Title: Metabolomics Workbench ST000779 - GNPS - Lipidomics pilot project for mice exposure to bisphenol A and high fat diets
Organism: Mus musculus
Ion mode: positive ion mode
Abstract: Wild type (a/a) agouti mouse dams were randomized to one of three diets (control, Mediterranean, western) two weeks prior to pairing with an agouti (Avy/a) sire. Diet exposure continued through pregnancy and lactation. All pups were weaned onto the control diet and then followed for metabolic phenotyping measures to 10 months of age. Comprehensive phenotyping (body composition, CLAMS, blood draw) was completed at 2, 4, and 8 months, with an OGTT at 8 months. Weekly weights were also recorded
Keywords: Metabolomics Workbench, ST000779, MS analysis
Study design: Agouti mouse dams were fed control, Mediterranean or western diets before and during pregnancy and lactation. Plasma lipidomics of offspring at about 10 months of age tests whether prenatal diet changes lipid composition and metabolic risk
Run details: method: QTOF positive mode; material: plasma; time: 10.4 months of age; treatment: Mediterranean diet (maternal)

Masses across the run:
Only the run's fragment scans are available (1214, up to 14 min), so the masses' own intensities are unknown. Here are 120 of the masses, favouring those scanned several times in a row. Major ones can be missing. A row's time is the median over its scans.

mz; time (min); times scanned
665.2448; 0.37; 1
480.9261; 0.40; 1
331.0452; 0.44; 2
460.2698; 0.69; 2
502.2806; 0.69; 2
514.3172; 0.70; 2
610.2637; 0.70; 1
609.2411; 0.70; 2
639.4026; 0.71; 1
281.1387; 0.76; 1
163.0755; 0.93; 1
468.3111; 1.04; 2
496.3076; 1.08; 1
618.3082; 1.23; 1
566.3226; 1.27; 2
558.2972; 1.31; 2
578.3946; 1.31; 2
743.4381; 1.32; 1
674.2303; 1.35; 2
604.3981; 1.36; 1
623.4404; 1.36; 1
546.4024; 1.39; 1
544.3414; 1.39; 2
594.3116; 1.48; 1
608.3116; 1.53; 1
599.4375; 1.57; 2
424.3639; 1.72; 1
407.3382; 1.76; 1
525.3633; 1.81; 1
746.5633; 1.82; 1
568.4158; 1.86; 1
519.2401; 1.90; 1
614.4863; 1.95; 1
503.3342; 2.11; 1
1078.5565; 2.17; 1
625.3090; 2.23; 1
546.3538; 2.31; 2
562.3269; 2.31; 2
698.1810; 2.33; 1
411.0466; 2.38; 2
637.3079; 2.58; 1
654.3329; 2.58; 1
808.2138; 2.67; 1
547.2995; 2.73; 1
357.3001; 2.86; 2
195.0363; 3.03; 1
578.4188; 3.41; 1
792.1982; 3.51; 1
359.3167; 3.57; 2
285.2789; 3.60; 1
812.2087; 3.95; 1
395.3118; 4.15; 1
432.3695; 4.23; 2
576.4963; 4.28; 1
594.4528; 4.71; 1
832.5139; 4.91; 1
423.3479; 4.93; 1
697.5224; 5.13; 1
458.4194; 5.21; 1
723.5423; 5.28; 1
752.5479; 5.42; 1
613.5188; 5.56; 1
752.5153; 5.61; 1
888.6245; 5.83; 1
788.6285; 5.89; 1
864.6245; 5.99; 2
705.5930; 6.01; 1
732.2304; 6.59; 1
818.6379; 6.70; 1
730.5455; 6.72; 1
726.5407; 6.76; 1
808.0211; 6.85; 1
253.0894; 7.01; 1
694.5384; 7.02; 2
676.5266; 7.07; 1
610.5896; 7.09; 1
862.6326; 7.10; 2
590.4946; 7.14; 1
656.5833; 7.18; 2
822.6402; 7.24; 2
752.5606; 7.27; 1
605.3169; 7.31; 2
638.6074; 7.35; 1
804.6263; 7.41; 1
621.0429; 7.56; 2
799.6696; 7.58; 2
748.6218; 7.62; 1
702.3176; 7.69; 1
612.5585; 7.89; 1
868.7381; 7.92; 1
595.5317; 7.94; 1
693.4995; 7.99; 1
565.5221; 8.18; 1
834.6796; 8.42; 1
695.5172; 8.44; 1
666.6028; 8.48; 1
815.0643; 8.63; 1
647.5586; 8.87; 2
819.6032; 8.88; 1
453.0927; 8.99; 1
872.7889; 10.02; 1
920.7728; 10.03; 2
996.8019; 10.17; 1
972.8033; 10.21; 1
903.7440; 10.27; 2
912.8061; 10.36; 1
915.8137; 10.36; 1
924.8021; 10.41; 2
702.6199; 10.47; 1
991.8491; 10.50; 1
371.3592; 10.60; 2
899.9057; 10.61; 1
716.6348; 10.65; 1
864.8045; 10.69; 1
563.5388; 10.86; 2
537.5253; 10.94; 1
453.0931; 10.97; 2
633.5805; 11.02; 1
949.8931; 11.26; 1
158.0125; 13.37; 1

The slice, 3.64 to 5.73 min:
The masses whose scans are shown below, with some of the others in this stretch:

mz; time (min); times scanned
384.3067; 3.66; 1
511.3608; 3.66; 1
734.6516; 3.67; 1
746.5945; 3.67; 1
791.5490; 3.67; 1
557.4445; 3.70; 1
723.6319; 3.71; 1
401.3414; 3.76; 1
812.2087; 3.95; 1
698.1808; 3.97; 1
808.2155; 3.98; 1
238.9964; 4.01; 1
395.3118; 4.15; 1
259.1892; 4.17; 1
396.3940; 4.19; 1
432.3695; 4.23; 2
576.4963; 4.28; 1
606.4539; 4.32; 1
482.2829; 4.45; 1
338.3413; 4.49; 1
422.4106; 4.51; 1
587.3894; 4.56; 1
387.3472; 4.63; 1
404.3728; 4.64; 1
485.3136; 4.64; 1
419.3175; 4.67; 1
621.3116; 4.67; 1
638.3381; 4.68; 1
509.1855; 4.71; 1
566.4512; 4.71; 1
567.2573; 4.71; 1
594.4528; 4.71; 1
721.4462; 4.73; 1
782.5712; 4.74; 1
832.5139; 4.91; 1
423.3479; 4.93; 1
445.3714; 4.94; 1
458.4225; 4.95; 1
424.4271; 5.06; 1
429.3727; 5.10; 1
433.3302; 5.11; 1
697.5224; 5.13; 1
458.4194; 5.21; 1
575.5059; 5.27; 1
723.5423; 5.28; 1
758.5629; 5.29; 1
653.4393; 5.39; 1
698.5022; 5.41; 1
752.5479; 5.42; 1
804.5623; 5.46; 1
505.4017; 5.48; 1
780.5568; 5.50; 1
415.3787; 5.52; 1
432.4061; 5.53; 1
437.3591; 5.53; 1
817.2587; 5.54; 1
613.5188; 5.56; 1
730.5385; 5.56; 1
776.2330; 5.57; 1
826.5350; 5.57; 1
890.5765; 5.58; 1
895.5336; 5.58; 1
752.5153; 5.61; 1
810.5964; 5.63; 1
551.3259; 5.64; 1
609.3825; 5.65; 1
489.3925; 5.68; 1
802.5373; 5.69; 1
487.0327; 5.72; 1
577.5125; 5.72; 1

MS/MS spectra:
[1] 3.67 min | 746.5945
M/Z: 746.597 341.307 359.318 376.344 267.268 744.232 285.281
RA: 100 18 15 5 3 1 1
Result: Ranked ion formulas (unconfirmed): C45H80NO7+, score 0.82. The first would be C45H79NO7 as [M+H]+. If C45H80NO7+: fragments: 376.344 C21H46NO4+, 359.318 C21H43O4+, 341.307 C21H41O3+, 267.268 C18H35O+. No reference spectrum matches.

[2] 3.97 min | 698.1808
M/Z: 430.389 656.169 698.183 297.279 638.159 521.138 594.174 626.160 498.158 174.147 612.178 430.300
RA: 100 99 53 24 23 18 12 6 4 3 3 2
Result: Losses from the precursor: C2H2O to 656.169, C2H4O2 to 638.159. No confident formula. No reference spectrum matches.

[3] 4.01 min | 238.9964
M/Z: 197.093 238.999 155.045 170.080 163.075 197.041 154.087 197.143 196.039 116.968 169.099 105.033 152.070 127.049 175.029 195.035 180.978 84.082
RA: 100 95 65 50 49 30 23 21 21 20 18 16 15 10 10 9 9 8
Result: No confident formula. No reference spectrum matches.

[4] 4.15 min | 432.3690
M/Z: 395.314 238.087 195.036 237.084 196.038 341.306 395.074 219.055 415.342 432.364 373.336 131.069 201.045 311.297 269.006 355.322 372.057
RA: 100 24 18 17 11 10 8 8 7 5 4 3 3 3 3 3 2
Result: Composition C24H50NO5+; not identified further. A better scan would help confirm this. Much of the strong signal is not assigned to this ion.

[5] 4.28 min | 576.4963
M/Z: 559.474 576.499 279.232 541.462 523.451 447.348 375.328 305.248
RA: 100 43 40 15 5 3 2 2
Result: Likely formula C36H62O4 ([M+NH4]+, ion C36H66NO4+).
Peaks:
- 279.232: C18H31O2+
- 523.451: C36H59O2+
- 541.462: C36H61O3+
- 559.474: C36H63O4+
- 576.499: precursor

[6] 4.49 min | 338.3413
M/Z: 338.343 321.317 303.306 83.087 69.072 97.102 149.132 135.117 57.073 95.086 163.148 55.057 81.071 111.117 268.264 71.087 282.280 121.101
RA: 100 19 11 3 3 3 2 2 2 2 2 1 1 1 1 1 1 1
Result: Composition C22H44NO+; not identified further.
Peaks:
- 81.071: C6H9+
- 95.086: C7H11+
- 97.102: C7H13+
- 111.117: C8H15+
- 121.101: C9H13+
- 135.117: C10H15+
- 149.132: C11H17+
- 163.148: C12H19+
- 268.264: C17H34NO+
- 282.280: C18H36NO+
- 303.306: C22H39+
- 321.317: C22H41O+
- 338.343: precursor

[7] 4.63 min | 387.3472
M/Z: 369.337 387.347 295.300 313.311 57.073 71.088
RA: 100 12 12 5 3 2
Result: Composition C23H47O4+; not identified further.
Peaks:
- 295.300: C20H39O+
- 313.311: C20H41O2+
- 369.337: C23H45O3+
- 387.347: precursor

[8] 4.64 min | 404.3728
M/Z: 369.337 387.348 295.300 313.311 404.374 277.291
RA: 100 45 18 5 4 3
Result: A weak lead: MG 20:0, C23H46O4, [M+NH4]+.
Peaks:
- 295.300: C20H39O+
- 313.311: C20H41O2+
- 369.337: C23H45O3+
- 387.348: C23H47O4+
- 404.374: precursor

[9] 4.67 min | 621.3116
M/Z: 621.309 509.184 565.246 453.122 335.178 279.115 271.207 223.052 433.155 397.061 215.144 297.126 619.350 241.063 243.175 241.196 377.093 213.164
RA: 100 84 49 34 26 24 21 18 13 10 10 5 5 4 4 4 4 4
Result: Likely formula C33H50O7P2 ([M+H]+, ion C33H51O7P2+).
Peaks:
- 213.164: C16H21+
- 215.144: C15H19O+
- 223.052: C11H12O3P+
- 241.063: C11H14O4P+
- 241.196: C18H25+
- 243.175: C17H23O+
- 271.207: C19H27O+
- 279.115: C15H20O3P+
- 335.178: C19H28O3P+
- 377.093: C15H23O7P2+
- 397.061: C17H19O7P2+
- 433.155: C19H31O7P2+
- 453.122: C21H27O7P2+
- 509.184: C25H35O7P2+
- 565.246: C29H43O7P2+
- 621.309: precursor

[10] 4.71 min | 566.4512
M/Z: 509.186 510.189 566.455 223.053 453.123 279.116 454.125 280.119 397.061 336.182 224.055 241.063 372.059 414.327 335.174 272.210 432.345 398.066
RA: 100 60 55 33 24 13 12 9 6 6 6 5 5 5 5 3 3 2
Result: Tentative composition C30H65NO6P+.

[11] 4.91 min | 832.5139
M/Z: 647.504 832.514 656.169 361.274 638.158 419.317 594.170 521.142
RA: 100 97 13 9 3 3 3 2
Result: Lipid: PS 40:8 (C46H74NO10P, [M+H]+).
Peaks:
- 361.274: C23H37O3+
- 832.514: precursor

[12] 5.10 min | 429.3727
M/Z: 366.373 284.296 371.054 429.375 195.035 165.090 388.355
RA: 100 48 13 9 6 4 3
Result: Composition C29H49O2+; not identified further. A better scan would help confirm this. Much of the strong signal is not assigned to this ion.

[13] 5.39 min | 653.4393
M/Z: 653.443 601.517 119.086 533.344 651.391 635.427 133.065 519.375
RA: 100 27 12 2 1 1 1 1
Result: Tentative composition C40H61O7+. This ion alone may not settle the call.

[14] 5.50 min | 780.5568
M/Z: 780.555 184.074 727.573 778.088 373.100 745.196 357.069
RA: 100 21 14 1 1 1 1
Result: phosphatidylcholine; PC 36:5; C44H78NO8P; [M+H]+.
Peaks:
- 184.074: C5H15NO4P+
- 780.555: precursor

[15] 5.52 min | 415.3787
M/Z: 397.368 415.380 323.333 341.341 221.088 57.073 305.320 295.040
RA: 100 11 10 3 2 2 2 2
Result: Composition C25H51O4+; not identified further.
Peaks:
- 323.333: C22H43O+
- 397.368: C25H49O3+
- 415.380: precursor

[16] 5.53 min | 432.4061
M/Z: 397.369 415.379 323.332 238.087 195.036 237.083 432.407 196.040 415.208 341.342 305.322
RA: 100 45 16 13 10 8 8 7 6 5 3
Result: A weak lead: MG 22:0, C25H50O4, [M+NH4]+.
Peaks:
- 323.332: C22H43O+
- 341.342: C22H45O2+
- 397.369: C25H49O3+
- 415.379: C25H51O4+
- 432.407: precursor

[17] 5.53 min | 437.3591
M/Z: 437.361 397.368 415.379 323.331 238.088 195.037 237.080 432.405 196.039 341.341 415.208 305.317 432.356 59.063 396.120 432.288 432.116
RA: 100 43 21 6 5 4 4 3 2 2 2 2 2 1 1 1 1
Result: A weak lead: MG 22:0, C25H50O4, [M+Na]+. This ion alone may not settle the call.
Peaks:
- 323.331: C22H43O+
- 341.341: C22H45O2+
- 397.368: C25H49O3+
- 437.361: precursor

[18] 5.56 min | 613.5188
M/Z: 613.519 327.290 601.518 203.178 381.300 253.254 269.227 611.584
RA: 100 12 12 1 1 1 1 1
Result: Likely formula C40H70O5 ([M+H-H2O]+, ion C40H69O4+). A better scan would help confirm this.
Peaks:
- 253.254: C17H33O+
- 269.227: C20H29+
- 327.290: C20H39O3+
- 381.300: C23H41O4+
- 613.519: precursor

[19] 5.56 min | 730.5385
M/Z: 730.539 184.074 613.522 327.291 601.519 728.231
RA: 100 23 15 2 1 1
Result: Fragments are those of a phosphatidylcholine. Mass fits PC 32:2, C40H76NO8P, as [M+H]+.
Peaks:
- 184.074: C5H15NO4P+
- 327.291: C20H39O3+
- 601.519: C39H69O4+
- 730.539: precursor

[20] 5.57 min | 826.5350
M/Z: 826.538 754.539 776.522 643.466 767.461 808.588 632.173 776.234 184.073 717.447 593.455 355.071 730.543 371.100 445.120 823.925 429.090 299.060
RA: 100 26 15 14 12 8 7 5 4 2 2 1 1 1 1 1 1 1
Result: Likely formula C46H78NO8P ([M+Na]+, ion C46H78NNaO8P+).
Peaks:
- 355.071: C17H17NaO5P+
- 767.461: C43H69NaO8P+
- 826.538: precursor

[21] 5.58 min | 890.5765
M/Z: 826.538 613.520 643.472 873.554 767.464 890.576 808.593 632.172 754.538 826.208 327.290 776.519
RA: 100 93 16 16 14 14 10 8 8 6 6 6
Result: Level 3: PI 37:4 | C46H81O13P | [M+NH4]+.
Peaks:
- 327.290: C20H39O3+
- 613.520: C40H69O4+
- 643.472: C36H68O7P+
- 754.538: C42H77NO8P+
- 767.464: C37H70NO13P+•
- 808.593: C46H82NO10+
- 826.538: C45H79O11P+•
- 873.554: C46H82O13P+
- 890.576: precursor

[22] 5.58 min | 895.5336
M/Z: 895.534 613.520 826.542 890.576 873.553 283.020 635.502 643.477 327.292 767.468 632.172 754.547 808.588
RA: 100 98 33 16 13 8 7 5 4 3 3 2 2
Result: Elutes with scan 21, and together they fit one molecule, C46H81O13P, as [M+NH4]+ there and [M+Na]+ here. That would make the ion C46H81NaO13P+.
Peaks:
- 283.020: C6H13NaO9P+
- 327.292: C20H39O3+
- 895.534: precursor

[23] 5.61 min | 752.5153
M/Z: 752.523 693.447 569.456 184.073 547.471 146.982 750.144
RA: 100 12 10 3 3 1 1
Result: Likely formula C40H76NO8P ([M+Na]+, ion C40H76NNaO8P+).
Peaks:
- 146.982: C2H5NaO4P+
- 693.447: C37H67NaO8P+
- 752.523: precursor

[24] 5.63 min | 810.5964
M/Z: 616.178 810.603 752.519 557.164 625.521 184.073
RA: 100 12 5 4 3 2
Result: Tentative composition C46H85NO8P+. A better scan would help confirm this.

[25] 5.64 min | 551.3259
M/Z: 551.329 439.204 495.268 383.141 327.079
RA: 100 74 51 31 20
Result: Likely formula C34H47O4P ([M+H]+, ion C34H48O4P+). A better scan would help confirm this.
Candidates for C34H47O4P [M+H]+, with the chance of each:
- 39% bis(2,4-ditert-butylphenyl) phenyl phosphate, CC(C)(C)c1ccc(OP(=O)(Oc2ccccc2)Oc2ccc(C(C)(C)C)cc2C(C)(C)C)c(C(C)(C)C)c1
- 61% not listed
Peaks:
- 327.079: C18H16O4P+
- 383.141: C22H24O4P+
- 439.204: C26H32O4P+
- 495.268: C30H40O4P+
- 551.329: precursor

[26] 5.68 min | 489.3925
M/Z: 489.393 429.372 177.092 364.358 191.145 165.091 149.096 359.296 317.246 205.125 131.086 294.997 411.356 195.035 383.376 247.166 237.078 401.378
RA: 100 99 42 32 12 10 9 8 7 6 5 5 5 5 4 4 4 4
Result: Composition C31H53O4+; not identified further.
Peaks:
- 131.086: C10H11+
- 149.096: C10H13O+
- 165.091: C10H13O2+
- 177.092: C11H13O2+
- 191.145: C13H19O+
- 359.296: C24H39O2+
- 429.372: C29H49O2+
- 489.393: precursor

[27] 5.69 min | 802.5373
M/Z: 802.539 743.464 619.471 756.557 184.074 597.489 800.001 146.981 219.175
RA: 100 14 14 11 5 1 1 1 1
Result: Likely the lipid PC 36:5 (C44H78NO8P, [M+Na]+).
Peaks:
- 146.981: C2H5NaO4P+
- 743.464: C41H69NaO8P+
- 802.539: precursor

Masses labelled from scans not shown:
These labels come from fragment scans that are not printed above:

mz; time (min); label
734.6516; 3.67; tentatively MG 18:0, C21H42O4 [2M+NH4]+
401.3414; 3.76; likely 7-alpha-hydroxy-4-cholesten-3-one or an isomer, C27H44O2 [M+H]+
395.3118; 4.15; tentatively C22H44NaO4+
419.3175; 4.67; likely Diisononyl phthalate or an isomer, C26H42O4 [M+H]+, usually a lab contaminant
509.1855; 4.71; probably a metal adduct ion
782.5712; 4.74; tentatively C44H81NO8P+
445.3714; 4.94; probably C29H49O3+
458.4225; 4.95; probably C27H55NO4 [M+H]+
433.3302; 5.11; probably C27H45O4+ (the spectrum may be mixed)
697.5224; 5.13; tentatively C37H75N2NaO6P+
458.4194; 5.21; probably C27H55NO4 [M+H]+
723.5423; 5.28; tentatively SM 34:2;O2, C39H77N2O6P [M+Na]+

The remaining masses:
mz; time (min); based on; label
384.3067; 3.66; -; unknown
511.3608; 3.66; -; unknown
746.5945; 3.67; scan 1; unknown
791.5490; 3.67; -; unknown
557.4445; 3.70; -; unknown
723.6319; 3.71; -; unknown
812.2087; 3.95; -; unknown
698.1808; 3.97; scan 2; unknown
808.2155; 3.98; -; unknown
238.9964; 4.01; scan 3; unknown
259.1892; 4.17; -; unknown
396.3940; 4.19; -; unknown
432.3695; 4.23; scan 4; probably C24H50NO5+ (the spectrum may be mixed)
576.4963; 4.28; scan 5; probably C36H62O4 [M+NH4]+
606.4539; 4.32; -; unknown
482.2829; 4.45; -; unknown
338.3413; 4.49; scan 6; C22H44NO+
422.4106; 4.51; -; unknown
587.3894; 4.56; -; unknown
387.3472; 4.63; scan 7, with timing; probably [M+H]+ of the molecule that gives 404.3728 (tentatively MG 20:0)
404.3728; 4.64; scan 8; tentatively MG 20:0, C23H46O4 [M+NH4]+
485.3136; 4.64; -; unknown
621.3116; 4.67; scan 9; probably C33H50O7P2 [M+H]+
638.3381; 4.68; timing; probably [M+NH4]+ of the molecule that gives 621.3116 (C33H50O7P2)
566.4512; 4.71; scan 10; tentatively C30H65NO6P+
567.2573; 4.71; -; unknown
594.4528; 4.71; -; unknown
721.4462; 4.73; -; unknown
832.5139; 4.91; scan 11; PS 40:8, C46H74NO10P [M+H]+
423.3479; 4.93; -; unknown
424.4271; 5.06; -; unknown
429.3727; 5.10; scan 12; probably C29H49O2+ (the spectrum may be mixed)
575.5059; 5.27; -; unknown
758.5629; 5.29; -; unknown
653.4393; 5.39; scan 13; tentatively C40H61O7+
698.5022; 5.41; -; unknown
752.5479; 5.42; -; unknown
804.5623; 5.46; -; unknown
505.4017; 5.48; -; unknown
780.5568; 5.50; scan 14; PC 36:5, C44H78NO8P [M+H]+
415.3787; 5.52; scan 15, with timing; probably [M+H]+ of the molecule that gives 432.4061 (tentatively MG 22:0)
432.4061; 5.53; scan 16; tentatively MG 22:0, C25H50O4 [M+NH4]+
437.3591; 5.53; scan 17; tentatively MG 22:0, C25H50O4 [M+Na]+
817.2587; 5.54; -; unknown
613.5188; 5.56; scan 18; probably C40H70O5 [M+H-H2O]+
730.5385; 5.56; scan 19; PC 32:2, C40H76NO8P [M+H]+
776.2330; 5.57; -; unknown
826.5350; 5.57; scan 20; probably C46H78NO8P [M+Na]+
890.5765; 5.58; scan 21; PI 37:4, C46H81O13P [M+NH4]+
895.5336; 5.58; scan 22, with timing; probably [M+Na]+ of the molecule that gives 890.5765 (PI 37:4)
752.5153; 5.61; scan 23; probably C40H76NO8P [M+Na]+
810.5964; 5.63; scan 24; tentatively C46H85NO8P+
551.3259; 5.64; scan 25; probably C34H47O4P [M+H]+
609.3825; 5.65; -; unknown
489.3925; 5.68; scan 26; C31H53O4+
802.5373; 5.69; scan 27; likely PC 36:5, C44H78NO8P [M+Na]+
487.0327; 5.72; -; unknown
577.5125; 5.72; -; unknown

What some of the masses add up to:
- At 4.64 min, 2 masses probably come from one molecule, tentatively MG 20:0 (C23H46O4): 404.3728 [M+NH4]+ and 387.3472 [M+H]+.
- At 4.67 min, 2 masses probably come from one molecule, C33H50O7P2: 621.3116 [M+H]+ and 638.3381 [M+NH4]+.
- At 5.53 min, 2 masses probably come from one molecule, tentatively MG 22:0 (C25H50O4): 432.4061 [M+NH4]+ and 415.3787 [M+H]+.
- At 5.58 min, 2 masses probably come from one molecule, PI 37:4 (C46H81O13P): 890.5765 [M+NH4]+ and 895.5336 [M+Na]+.